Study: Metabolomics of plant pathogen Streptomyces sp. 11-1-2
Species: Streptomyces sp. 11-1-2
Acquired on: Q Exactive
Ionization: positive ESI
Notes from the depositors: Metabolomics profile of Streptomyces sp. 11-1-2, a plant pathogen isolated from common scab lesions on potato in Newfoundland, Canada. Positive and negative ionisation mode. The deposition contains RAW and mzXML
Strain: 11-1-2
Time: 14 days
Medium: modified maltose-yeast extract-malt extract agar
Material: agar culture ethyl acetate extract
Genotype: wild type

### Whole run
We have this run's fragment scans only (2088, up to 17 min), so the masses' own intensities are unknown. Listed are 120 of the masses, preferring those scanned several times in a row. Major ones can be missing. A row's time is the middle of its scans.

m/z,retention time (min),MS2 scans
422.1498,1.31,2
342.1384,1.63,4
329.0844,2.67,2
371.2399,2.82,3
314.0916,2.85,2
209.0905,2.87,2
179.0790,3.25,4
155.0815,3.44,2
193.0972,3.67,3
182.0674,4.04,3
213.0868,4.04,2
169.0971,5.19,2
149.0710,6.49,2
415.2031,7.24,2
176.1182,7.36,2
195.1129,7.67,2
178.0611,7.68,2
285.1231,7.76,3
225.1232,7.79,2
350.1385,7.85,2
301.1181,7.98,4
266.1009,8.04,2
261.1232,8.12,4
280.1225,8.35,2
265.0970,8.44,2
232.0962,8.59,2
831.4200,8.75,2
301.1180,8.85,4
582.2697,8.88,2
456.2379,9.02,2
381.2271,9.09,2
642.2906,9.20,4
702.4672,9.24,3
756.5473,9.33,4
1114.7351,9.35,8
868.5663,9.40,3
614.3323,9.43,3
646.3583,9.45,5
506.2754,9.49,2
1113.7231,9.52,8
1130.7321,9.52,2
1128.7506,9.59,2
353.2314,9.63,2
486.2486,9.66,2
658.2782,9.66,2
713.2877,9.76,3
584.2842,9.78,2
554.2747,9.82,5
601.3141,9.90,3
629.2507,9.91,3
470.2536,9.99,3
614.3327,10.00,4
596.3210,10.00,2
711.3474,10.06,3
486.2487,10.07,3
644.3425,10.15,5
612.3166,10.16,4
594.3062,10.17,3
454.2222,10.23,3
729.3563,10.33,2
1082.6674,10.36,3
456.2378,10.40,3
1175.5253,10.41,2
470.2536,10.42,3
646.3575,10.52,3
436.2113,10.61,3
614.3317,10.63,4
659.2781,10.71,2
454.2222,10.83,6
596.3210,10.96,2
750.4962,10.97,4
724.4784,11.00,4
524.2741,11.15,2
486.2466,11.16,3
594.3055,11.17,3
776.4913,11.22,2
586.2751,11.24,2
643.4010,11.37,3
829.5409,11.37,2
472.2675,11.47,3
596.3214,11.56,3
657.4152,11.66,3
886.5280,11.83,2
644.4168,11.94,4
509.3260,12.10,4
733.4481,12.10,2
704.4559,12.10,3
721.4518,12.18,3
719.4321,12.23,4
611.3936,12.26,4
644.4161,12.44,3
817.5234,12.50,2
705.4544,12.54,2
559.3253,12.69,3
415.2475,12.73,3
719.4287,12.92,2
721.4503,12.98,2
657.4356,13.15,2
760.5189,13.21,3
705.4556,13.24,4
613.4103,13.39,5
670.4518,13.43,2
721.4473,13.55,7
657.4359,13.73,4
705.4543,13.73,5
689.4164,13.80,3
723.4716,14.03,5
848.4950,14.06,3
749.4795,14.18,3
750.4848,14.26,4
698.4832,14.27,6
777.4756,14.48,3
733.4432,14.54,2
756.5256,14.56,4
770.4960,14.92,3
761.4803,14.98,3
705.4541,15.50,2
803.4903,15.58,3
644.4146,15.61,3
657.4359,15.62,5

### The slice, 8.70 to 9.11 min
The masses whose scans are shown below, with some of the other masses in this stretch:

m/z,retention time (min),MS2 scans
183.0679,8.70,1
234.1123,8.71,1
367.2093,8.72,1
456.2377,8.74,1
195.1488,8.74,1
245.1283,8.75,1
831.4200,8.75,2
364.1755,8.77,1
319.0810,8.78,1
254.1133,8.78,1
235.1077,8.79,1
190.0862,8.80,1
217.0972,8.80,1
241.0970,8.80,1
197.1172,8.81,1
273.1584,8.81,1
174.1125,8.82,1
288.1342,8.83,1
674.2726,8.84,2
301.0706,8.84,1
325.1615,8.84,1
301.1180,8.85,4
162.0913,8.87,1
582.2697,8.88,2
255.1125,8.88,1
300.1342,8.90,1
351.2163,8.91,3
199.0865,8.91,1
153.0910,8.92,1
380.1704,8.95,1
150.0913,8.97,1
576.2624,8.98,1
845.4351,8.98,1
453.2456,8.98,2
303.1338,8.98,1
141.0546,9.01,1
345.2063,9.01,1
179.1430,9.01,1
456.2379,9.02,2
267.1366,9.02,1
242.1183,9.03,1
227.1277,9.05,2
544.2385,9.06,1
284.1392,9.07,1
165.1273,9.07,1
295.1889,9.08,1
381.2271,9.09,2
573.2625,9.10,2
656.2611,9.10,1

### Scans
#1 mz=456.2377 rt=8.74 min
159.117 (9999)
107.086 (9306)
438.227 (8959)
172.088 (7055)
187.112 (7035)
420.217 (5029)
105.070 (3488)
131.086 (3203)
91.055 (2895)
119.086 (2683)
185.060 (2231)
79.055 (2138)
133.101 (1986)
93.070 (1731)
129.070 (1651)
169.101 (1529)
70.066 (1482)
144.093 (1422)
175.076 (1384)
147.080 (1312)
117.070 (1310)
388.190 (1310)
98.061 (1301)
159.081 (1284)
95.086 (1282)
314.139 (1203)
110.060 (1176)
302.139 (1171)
Ion formula C26H34NO6+; adduct and structure open. Confidence 0.97.
Peak formulas, by exact mass: m/z 70.066 C4H8N+; m/z 79.055 C6H7+; m/z 91.055 C7H7+; m/z 93.070 C7H9+; m/z 95.086 C7H11+; m/z 98.061 C5H8NO+; m/z 105.070 C8H9+; m/z 107.086 C8H11+; m/z 110.060 C6H8NO+; m/z 117.070 C9H9+; m/z 119.086 C9H11+; m/z 129.070 C10H9+; m/z 131.086 C10H11+; m/z 133.101 C10H13+; m/z 144.093 C11H12+•; m/z 147.080 C10H11O+; m/z 159.081 C11H11O+; m/z 159.117 C12H15+; m/z 169.101 C13H13+; m/z 172.088 C12H12O+•; m/z 175.076 C11H11O2+; m/z 185.060 C12H9O2+; m/z 187.112 C13H15O+; m/z 302.139 C17H20NO4+ (C9H14O2 lost); m/z 314.139 C18H20NO4+ (C8H14O2 lost); m/z 388.190 C25H26NO3+; m/z 420.217 C26H30NO4+ (2 H2O lost); m/z 438.227 C26H32NO5+ (H2O lost)

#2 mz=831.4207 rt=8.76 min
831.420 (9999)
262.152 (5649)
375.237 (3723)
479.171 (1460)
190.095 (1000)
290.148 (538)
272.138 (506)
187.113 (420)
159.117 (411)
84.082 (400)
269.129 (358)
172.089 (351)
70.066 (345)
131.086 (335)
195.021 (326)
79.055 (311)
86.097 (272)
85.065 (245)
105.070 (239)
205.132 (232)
Fragments with one fitting formula: 159.117 C12H15+, 131.086 C10H11+.

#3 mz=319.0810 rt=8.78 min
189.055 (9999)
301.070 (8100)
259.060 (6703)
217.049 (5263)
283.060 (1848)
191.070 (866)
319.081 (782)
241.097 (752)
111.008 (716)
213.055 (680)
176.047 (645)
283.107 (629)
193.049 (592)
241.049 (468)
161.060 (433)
Likely Octoketide 4b, Cc1cc(O)cc2c1C(=O)CC(O)(Cc1cc(=O)cc(O)o1)O2 (C16H14O7, [M+H]+). Confidence 0.71.
Structure candidates for C16H14O7 [M+H]+, most likely first: 0.71 Octoketide 4b, Cc1cc(O)cc2c1C(=O)CC(O)(Cc1cc(=O)cc(O)o1)O2; 0.04 CC1(O)CC(=O)c2c(Cc3cc(O)cc(=O)o3)cc(O)cc2O1; 0.25 not listed
Peak formulas, by exact mass: m/z 111.008 C5H3O3+; m/z 161.060 C10H9O2+ (C6H6O5 lost); m/z 189.055 C11H9O3+ (C5H6O4 lost); m/z 191.070 C11H11O3+ (C5H4O4 lost); m/z 193.049 C10H9O4+ (C6H6O3 lost); m/z 213.055 C13H9O3+ (C3H6O4 lost); m/z 217.049 C12H9O4+ (C4H6O3 lost); m/z 241.049 C14H9O4+ (C2H6O3 lost); m/z 259.060 C14H11O5+ (C2H4O2 lost); m/z 283.060 C16H11O5+ (2 H2O lost); m/z 301.070 C16H13O6+ (H2O lost); m/z 319.081 C16H15O7+ precursor

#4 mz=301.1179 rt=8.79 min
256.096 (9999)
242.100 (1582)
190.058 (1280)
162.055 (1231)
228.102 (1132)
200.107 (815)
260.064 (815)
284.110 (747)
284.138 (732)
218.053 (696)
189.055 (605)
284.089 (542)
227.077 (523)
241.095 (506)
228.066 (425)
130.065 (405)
Reads as metal adduct ion. Confidence 0.52.

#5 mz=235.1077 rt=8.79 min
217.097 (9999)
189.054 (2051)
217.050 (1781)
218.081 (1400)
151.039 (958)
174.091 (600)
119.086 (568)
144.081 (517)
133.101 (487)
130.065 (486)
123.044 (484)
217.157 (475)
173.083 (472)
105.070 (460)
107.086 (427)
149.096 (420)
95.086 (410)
Ion C12H15N2O3+, likely [M+H]+ of C12H14N2O3; structure open. Confidence 0.84.
Structure candidates for C12H14N2O3 [M+H]+, most likely first: 0.15 2-(5-methoxy-1H-indol-3-yl)ethylcarbamic acid, COc1ccc2[nH]cc(CCNC(=O)O)c2c1; 0.85 not listed
Peak formulas, by exact mass: m/z 95.086 C7H11+ (C5H4N2O3 lost); m/z 105.070 C8H9+ (C4H6N2O3 lost); m/z 107.086 C8H11+ (C4H4N2O3 lost); m/z 119.086 C9H11+ (C3H4N2O3 lost); m/z 123.044 C7H7O2+ (C5H8N2O lost); m/z 130.065 C9H8N+ (C3H7NO3 lost); m/z 133.101 C10H13+ (C2H2N2O3 lost); m/z 144.081 C10H10N+ (C2H5NO3 lost); m/z 149.096 C10H13O+ (C2H2N2O2 lost); m/z 151.039 C8H7O3+ (C4H8N2 lost); m/z 174.091 C11H12NO+ (CH3NO2 lost); m/z 189.054 C11H9O3+ (CH6N2 lost); m/z 217.097 C12H13N2O2+ (H2O lost); m/z 218.081 C12H12NO3+ (NH3 lost)

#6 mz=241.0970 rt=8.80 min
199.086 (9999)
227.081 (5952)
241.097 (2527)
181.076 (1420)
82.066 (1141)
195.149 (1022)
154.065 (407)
Ion formula C14H13N2O2+; adduct and structure open. Confidence 1.00.
Peak formulas, by exact mass: m/z 82.066 C5H8N+ (C9H5NO2 lost); m/z 154.065 C11H8N+ (C3H5NO2 lost); m/z 181.076 C12H9N2+ (C2H4O2 lost); m/z 199.086 C12H11N2O+ (C2H2O lost); m/z 227.081 C13H11N2O2+ (CH2 lost); m/z 241.097 C14H13N2O2+ precursor

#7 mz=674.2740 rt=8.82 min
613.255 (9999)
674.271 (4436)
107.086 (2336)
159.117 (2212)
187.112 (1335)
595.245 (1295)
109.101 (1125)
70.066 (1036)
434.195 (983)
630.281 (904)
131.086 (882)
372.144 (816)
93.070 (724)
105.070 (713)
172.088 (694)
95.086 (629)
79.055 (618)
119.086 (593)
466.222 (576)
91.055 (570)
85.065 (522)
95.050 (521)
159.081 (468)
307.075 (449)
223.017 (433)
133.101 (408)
Fragments with one fitting formula: 159.117 C12H15+, 131.086 C10H11+, 119.086 C9H11+, 109.101 C8H13+, 107.086 C8H11+, 105.070 C8H9+, 95.086 C7H11+, 95.050 C6H7O+, 93.070 C7H9+, 91.055 C7H7+, 85.065 C5H9O+, 79.055 C6H7+, 70.066 C4H8N+.

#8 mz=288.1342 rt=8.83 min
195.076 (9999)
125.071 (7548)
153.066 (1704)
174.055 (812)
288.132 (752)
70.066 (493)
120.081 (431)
Ion formula C15H18N3O3+; adduct and structure open. Confidence 1.00.
Peak formulas, by exact mass: m/z 70.066 C4H8N+; m/z 120.081 C8H10N+ (C7H8N2O3 lost); m/z 125.071 C6H9N2O+ (C9H9NO2 lost); m/z 153.066 C7H9N2O2+ (C8H9NO lost); m/z 174.055 C10H8NO2+ (C5H10N2O lost); m/z 195.076 C9H11N2O3+ (C6H7N lost); m/z 288.132 C15H18N3O3+ precursor

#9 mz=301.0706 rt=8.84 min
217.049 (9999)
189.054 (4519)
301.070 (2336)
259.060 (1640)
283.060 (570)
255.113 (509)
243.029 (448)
Appears at about the same time as scan 3, and the two masses fit one molecule, C16H14O7, as [M+H]+ there and [M+H-H2O]+ here. The ion is then C16H13O6+.
Peak formulas, by exact mass: m/z 189.054 C11H9O3+ (C5H4O3 lost); m/z 217.049 C12H9O4+ (C4H4O2 lost); m/z 243.029 C13H7O5+ (C3H6O lost); m/z 259.060 C14H11O5+ (C2H2O lost); m/z 283.060 C16H11O5+ (H2O lost); m/z 301.070 C16H13O6+ precursor

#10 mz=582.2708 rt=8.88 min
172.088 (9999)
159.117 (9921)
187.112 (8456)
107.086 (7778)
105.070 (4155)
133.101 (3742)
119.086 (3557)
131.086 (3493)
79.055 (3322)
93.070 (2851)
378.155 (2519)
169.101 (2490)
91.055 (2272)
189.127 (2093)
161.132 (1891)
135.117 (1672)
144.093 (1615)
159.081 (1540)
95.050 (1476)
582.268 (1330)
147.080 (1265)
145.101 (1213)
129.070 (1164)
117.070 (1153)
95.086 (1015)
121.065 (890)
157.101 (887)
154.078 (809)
Candidate ion formulas, none certain: C32H40NO9+, score 0.22. Fragments with one fitting formula: 169.101 C13H13+, 161.132 C12H17+, 159.117 C12H15+, 157.101 C12H13+, 145.101 C11H13+, 135.117 C10H15+, 133.101 C10H13+, 131.086 C10H11+, 129.070 C10H9+, 121.065 C8H9O+, 119.086 C9H11+, 117.070 C9H9+, 107.086 C8H11+, 105.070 C8H9+, 95.086 C7H11+, 95.050 C6H7O+, 93.070 C7H9+, 91.055 C7H7+, 79.055 C6H7+.

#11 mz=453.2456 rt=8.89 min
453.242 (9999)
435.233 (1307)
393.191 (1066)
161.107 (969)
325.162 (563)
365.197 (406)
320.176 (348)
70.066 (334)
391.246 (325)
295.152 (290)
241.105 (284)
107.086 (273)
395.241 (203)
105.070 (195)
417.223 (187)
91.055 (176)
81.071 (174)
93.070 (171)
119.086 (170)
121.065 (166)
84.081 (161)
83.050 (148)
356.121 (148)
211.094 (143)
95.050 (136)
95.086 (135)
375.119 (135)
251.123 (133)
Fragments with one fitting formula: 161.107 C10H13N2+, 121.065 C8H9O+, 119.086 C9H11+, 107.086 C8H11+, 105.070 C8H9+, 95.050 C6H7O+, 93.070 C7H9+, 91.055 C7H7+, 84.081 C5H10N+, 83.050 C5H7O+, 81.071 C6H9+.

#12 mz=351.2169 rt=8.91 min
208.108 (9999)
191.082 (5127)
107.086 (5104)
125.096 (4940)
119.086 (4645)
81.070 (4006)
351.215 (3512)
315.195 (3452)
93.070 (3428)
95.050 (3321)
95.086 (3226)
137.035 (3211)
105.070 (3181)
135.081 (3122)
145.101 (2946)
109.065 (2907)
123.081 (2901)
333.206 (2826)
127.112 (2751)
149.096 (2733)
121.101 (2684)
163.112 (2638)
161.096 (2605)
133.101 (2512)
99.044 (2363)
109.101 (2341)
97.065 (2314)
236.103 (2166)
Neutral losses: H2O to 333.206. Fragments with one fitting formula: 163.112 C11H15O+, 161.096 C11H13O+, 149.096 C10H13O+, 145.101 C11H13+, 135.081 C9H11O+, 133.101 C10H13+, 127.112 C8H15O+, 125.096 C8H13O+, 123.081 C8H11O+, 121.101 C9H13+, 119.086 C9H11+, 109.101 C8H13+, 109.065 C7H9O+, 107.086 C8H11+, 105.070 C8H9+, 99.044 C5H7O2+, 97.065 C6H9O+, 95.086 C7H11+, 95.050 C6H7O+, 93.070 C7H9+, 81.070 C6H9+.

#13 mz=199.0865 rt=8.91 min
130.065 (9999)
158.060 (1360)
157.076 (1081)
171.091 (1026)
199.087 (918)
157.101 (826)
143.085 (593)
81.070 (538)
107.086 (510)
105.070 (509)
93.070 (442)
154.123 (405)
Ion C12H11N2O+, likely [M+H]+ of C12H10N2O; structure open. Confidence 0.83.
Peak formulas, by exact mass: m/z 105.070 C8H9+ (C4H2N2O lost); m/z 130.065 C9H8N+ (C3H3NO lost); m/z 143.085 C11H11+ (CN2O lost); m/z 157.076 C10H9N2+ (C2H2O lost); m/z 158.060 C10H8NO+ (C2H3N lost); m/z 171.091 C11H11N2+ (CO lost); m/z 199.087 C12H11N2O+ precursor

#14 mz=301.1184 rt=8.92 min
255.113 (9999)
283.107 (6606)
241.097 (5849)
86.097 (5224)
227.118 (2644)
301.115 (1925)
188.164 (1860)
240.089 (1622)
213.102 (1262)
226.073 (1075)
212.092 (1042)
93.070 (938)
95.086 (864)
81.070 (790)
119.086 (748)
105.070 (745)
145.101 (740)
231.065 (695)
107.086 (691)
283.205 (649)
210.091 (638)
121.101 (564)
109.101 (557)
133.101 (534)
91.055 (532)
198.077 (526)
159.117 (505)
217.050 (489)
Ion C16H17N2O4+, likely [M+H]+ of C16H16N2O4; structure open. This scan alone may not settle the call. Confidence 0.73.
Structure candidates for C16H16N2O4 [M+H]+, most likely first: 0.07 C#CCCC(=O)NC(Cc1c[nH]c2ccc(O)cc12)C(=O)O (in silico); 0.05 O=C(O)C(Cc1c[nH]c2ccc(O)cc12)NCc1ccco1; 0.88 not listed
Peak formulas, by exact mass: m/z 81.070 C6H9+; m/z 91.055 C7H7+; m/z 93.070 C7H9+; m/z 95.086 C7H11+; m/z 105.070 C8H9+ (C8H8N2O4 lost); m/z 107.086 C8H11+ (C8H6N2O4 lost); m/z 109.101 C8H13+ (C8H4N2O4 lost); m/z 119.086 C9H11+ (C7H6N2O4 lost); m/z 121.101 C9H13+ (C7H4N2O4 lost); m/z 133.101 C10H13+ (C6H4N2O4 lost); m/z 145.101 C11H13+ (C5H4N2O4 lost); m/z 159.117 C12H15+ (C4H2N2O4 lost); m/z 198.077 C9H12NO4+ (C7H5N lost); m/z 210.091 C14H12NO+ (C2H5NO3 lost); m/z 212.092 C10H14NO4+ (C6H3N lost); m/z 213.102 C13H13N2O+ (C3H4O3 lost); m/z 217.050 C12H9O4+ (C4H8N2 lost); m/z 226.073 C13H10N2O2+•; m/z 227.118 C14H15N2O+ (C2H2O3 lost); m/z 231.065 C13H11O4+ (C3H6N2 lost); m/z 240.089 C14H12N2O2+•; m/z 241.097 C14H13N2O2+ (C2H4O2 lost); m/z 255.113 C15H15N2O2+ (CH2O2 lost)

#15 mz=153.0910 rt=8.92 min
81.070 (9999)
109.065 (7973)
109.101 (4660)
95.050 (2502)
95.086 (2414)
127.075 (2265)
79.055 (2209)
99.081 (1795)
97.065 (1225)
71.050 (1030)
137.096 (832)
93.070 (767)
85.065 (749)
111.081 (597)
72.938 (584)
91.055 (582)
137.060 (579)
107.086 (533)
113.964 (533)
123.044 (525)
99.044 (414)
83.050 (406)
Ion formula C9H13O2+; adduct and structure open. Confidence 1.00.
Peak formulas, by exact mass: m/z 71.050 C4H7O+ (C5H6O lost); m/z 79.055 C6H7+ (C3H6O2 lost); m/z 81.070 C6H9+ (C3H4O2 lost); m/z 83.050 C5H7O+ (C4H6O lost); m/z 85.065 C5H9O+ (C4H4O lost); m/z 91.055 C7H7+ (C2H6O2 lost); m/z 93.070 C7H9+ (C2H4O2 lost); m/z 95.050 C6H7O+ (C3H6O lost); m/z 95.086 C7H11+ (C2H2O2 lost); m/z 97.065 C6H9O+ (C3H4O lost); m/z 99.044 C5H7O2+ (C4H6 lost); m/z 99.081 C6H11O+ (C3H2O lost); m/z 107.086 C8H11+ (CH2O2 lost); m/z 109.065 C7H9O+ (C2H4O lost); m/z 109.101 C8H13+ (CO2 lost); m/z 111.081 C7H11O+ (C2H2O lost); m/z 123.044 C7H7O2+ (C2H6 lost); m/z 127.075 C7H11O2+ (C2H2 lost); m/z 137.060 C8H9O2+ (CH4 lost)

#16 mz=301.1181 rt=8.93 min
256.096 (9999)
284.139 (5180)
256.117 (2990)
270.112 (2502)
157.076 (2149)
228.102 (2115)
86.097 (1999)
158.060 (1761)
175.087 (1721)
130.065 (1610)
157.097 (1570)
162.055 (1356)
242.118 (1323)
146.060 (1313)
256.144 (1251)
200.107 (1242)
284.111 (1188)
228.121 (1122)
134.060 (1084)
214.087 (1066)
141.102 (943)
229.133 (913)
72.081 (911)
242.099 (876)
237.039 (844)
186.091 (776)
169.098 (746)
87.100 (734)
Ion C16H17N2O4+, likely [M+H]+ of C16H16N2O4; structure open. Confidence 0.79.
Structure candidates for C16H16N2O4 [M+H]+, most likely first: 0.10 C#CCCC(=O)NC(Cc1c[nH]c2ccc(O)cc12)C(=O)O (in silico); 0.07 O=C(O)C(Cc1c[nH]c2ccc(O)cc12)NCc1ccco1; 0.83 not listed
Peak formulas, by exact mass: m/z 72.081 C4H10N+; m/z 130.065 C9H8N+ (C7H9NO4 lost); m/z 134.060 C8H8NO+ (C8H9NO3 lost); m/z 146.060 C9H8NO+ (C7H9NO3 lost); m/z 157.076 C10H9N2+ (C6H8O4 lost); m/z 158.060 C10H8NO+ (C6H9NO3 lost); m/z 162.055 C9H8NO2+ (C7H9NO2 lost); m/z 169.098 C8H13N2O2+ (C8H4O2 lost); m/z 175.087 C10H11N2O+ (C6H6O3 lost); m/z 186.091 C12H12NO+ (C4H5NO3 lost); m/z 200.107 C13H14NO+ (C3H3NO3 lost); m/z 214.087 C13H12NO2+ (C3H5NO2 lost); m/z 228.102 C14H14NO2+ (C2H3NO2 lost); m/z 229.133 C14H17N2O+ (C2O3 lost); m/z 242.118 C15H16NO2+ (CHNO2 lost); m/z 256.096 C15H14NO3+ (CH3NO lost)

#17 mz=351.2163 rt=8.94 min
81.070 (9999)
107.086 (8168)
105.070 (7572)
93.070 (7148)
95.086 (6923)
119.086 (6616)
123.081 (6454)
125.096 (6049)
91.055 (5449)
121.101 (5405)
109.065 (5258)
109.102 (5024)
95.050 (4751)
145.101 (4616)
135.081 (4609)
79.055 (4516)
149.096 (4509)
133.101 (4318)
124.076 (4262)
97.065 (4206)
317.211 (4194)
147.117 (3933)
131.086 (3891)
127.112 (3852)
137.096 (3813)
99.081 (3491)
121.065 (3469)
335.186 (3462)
Fragments with one fitting formula: 149.096 C10H13O+, 147.117 C11H15+, 145.101 C11H13+, 137.096 C9H13O+, 135.081 C9H11O+, 133.101 C10H13+, 131.086 C10H11+, 127.112 C8H15O+, 125.096 C8H13O+, 124.076 C7H10NO+, 123.081 C8H11O+, 121.101 C9H13+, 121.065 C8H9O+, 119.086 C9H11+, 109.102 C8H13+, 109.065 C7H9O+, 107.086 C8H11+, 105.070 C8H9+, 99.081 C6H11O+, 97.065 C6H9O+, 95.086 C7H11+, 95.050 C6H7O+, 93.070 C7H9+, 91.055 C7H7+, 81.070 C6H9+, 79.055 C6H7+.

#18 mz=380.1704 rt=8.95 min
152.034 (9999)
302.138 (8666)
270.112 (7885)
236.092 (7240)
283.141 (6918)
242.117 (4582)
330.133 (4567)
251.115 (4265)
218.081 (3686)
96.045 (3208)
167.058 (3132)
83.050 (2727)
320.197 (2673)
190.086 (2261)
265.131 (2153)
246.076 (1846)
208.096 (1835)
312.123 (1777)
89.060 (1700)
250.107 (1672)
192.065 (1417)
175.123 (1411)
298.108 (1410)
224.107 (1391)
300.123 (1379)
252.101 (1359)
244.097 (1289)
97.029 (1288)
Ion C19H26NO7+, likely [M+H]+ of C19H25NO7; structure open. Confidence 0.96.
Peak formulas, by exact mass: m/z 83.050 C5H7O+; m/z 89.060 C4H9O2+; m/z 96.045 C5H6NO+; m/z 97.029 C5H5O2+; m/z 152.034 C7H6NO3+; m/z 167.058 C8H9NO3+•; m/z 190.086 C11H12NO2+ (C8H14O5 lost); m/z 192.065 C10H10NO3+ (C9H16O4 lost); m/z 208.096 C11H14NO3+ (C8H12O4 lost); m/z 218.081 C12H12NO3+ (C7H14O4 lost); m/z 236.092 C12H14NO4+ (C7H12O3 lost); m/z 242.117 C15H16NO2+ (C4H10O5 lost); m/z 244.097 C14H14NO3+ (C5H12O4 lost); m/z 246.076 C13H12NO4+ (C6H14O3 lost); m/z 250.107 C13H16NO4+ (C6H10O3 lost); m/z 251.115 C13H17NO4+•; m/z 265.131 C14H19NO4+•; m/z 270.112 C16H16NO3+; m/z 283.141 C14H21NO5+•; m/z 298.108 C17H16NO4+; m/z 300.123 C17H18NO4+; m/z 302.138 C17H20NO4+ (C2H6O3 lost); m/z 330.133 C18H20NO5+

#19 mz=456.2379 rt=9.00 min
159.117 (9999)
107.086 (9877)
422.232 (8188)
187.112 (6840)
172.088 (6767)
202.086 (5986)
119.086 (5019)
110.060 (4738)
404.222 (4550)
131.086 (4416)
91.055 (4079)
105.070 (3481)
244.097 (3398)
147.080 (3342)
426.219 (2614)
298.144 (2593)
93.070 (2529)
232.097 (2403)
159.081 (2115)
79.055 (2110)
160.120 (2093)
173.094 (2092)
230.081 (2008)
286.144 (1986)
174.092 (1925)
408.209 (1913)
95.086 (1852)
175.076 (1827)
Tentatively COC1C=CC=CC=CCC(O)C(C)C(O)C(C)=CCCC2=CC(=O)C=C(NC(=O)C1)C2=O or a related isomer (C26H33NO6, [M+H]+). Confidence 0.50.
Structure candidates for C26H33NO6 [M+H]+, most likely first: 0.28 COC1C=CC=CC=CCC(O)C(C)C(O)C(C)=CCCC2=CC(=O)C=C(NC(=O)C1)C2=O; 0.72 not listed
Peak formulas, by exact mass: m/z 79.055 C6H7+; m/z 91.055 C7H7+; m/z 93.070 C7H9+; m/z 95.086 C7H11+; m/z 105.070 C8H9+; m/z 107.086 C8H11+; m/z 110.060 C6H8NO+; m/z 119.086 C9H11+; m/z 131.086 C10H11+; m/z 147.080 C10H11O+; m/z 159.081 C11H11O+; m/z 159.117 C12H15+; m/z 172.088 C12H12O+•; m/z 175.076 C11H11O2+; m/z 187.112 C13H15O+; m/z 202.086 C12H12NO2+; m/z 230.081 C13H12NO3+; m/z 232.097 C13H14NO3+; m/z 244.097 C14H14NO3+; m/z 286.144 C17H20NO3+ (C9H14O3 lost); m/z 298.144 C18H20NO3+ (C8H14O3 lost)

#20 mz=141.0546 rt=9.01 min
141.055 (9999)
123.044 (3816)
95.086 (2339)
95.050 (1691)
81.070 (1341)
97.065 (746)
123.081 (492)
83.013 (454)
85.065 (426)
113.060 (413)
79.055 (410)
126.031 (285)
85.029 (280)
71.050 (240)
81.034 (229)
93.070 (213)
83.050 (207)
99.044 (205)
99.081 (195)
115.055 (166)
Ion formula C7H9O3+; adduct and structure open. Confidence 1.00.
Peak formulas, by exact mass: m/z 71.050 C4H7O+ (C3H2O2 lost); m/z 79.055 C6H7+ (CH2O3 lost); m/z 81.034 C5H5O+ (C2H4O2 lost); m/z 83.013 C4H3O2+ (C3H6O lost); m/z 83.050 C5H7O+ (C2H2O2 lost); m/z 85.029 C4H5O2+ (C3H4O lost); m/z 85.065 C5H9O+ (C2O2 lost); m/z 95.050 C6H7O+ (CH2O2 lost); m/z 97.065 C6H9O+ (CO2 lost); m/z 99.044 C5H7O2+ (C2H2O lost); m/z 113.060 C6H9O2+ (CO lost); m/z 123.044 C7H7O2+ (H2O lost); m/z 141.055 C7H9O3+ precursor

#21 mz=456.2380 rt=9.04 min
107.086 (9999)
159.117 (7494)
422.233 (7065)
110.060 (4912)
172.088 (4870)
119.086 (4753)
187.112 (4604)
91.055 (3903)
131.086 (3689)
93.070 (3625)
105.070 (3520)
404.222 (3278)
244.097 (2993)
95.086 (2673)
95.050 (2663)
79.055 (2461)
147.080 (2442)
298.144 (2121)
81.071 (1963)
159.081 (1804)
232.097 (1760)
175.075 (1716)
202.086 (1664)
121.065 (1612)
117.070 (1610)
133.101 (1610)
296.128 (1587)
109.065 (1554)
Best ion formula, uncertain: C26H34NO6+. Confidence 0.77.
Peak formulas, by exact mass: m/z 79.055 C6H7+; m/z 81.071 C6H9+; m/z 91.055 C7H7+; m/z 93.070 C7H9+; m/z 95.050 C6H7O+; m/z 95.086 C7H11+; m/z 105.070 C8H9+; m/z 107.086 C8H11+; m/z 109.065 C7H9O+; m/z 110.060 C6H8NO+; m/z 117.070 C9H9+; m/z 119.086 C9H11+; m/z 121.065 C8H9O+; m/z 131.086 C10H11+; m/z 133.101 C10H13+; m/z 147.080 C10H11O+; m/z 159.081 C11H11O+; m/z 159.117 C12H15+; m/z 172.088 C12H12O+•; m/z 175.075 C11H11O2+; m/z 187.112 C13H15O+; m/z 202.086 C12H12NO2+; m/z 232.097 C13H14NO3+; m/z 244.097 C14H14NO3+; m/z 296.128 C18H18NO3+ (C8H16O3 lost); m/z 298.144 C18H20NO3+ (C8H14O3 lost)

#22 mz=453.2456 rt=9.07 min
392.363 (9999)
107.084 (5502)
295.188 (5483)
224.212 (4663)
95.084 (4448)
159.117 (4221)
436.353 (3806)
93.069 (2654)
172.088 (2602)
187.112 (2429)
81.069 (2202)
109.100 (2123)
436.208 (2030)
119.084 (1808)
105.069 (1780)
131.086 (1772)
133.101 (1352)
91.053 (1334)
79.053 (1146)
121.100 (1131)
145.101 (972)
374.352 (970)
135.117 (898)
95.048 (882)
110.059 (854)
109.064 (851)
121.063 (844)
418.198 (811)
Fragments with one fitting formula: 159.117 C12H15+, 145.101 C11H13+, 135.117 C10H15+, 133.101 C10H13+, 131.086 C10H11+.

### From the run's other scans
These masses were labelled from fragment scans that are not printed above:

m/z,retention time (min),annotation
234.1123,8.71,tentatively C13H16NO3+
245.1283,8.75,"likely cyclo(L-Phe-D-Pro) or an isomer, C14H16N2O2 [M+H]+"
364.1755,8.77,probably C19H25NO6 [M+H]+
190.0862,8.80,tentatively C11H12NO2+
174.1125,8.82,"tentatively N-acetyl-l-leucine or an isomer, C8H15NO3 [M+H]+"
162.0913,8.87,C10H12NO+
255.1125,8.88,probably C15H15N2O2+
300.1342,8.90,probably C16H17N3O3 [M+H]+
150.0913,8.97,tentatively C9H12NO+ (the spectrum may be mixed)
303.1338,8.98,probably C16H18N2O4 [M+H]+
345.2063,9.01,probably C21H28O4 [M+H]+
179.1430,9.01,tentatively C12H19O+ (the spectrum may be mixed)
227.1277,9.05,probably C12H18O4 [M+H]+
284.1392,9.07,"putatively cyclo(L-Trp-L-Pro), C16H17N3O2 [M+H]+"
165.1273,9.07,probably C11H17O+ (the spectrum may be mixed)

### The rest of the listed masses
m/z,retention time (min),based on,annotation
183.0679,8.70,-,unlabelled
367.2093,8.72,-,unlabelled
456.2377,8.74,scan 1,C26H34NO6+
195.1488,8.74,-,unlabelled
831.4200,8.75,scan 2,unlabelled
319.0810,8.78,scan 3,"likely Octoketide 4b, C16H14O7 [M+H]+"
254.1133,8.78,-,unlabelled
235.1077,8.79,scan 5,probably C12H14N2O3 [M+H]+
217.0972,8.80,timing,probably [M+H-H2O]+ of the molecule that gives 235.1077 (C12H14N2O3)
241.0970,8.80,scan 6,C14H13N2O2+
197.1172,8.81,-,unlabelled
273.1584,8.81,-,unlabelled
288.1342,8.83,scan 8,C15H18N3O3+
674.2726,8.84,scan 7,unlabelled
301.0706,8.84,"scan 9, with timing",probably [M+H-H2O]+ of the molecule that gives 319.0810 (likely Octoketide 4b)
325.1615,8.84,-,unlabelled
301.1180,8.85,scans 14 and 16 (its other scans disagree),probably C16H16N2O4 [M+H]+
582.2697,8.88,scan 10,unlabelled
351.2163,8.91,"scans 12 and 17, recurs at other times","unlabelled (perhaps background, or a peak's tail)"
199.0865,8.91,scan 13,probably C12H10N2O [M+H]+
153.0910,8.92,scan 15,C9H13O2+
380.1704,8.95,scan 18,probably C19H25NO7 [M+H]+
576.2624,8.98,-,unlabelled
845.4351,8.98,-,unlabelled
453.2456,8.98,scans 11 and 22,unlabelled
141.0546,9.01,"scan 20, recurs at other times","C7H9O3+ (perhaps background, or a peak's tail)"
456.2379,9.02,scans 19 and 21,"tentatively COC1C=CC=CC=CCC(O)C(C)C(O)C(C)=CCCC2=CC(=O)C=C(NC(=O)C1)C2=O or an isomer, C26H33NO6 [M+H]+"
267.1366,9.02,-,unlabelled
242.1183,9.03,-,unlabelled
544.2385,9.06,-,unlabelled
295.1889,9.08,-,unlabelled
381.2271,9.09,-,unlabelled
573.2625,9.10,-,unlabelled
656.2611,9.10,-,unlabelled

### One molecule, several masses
- At 8.78 min, 2 masses probably come from one molecule, likely Octoketide 4b (C16H14O7): 319.0810 [M+H]+ and 301.0706 [M+H-H2O]+.
- At 8.79 min, 2 masses probably come from one molecule, C12H14N2O3: 235.1077 [M+H]+ and 217.0972 [M+H-H2O]+.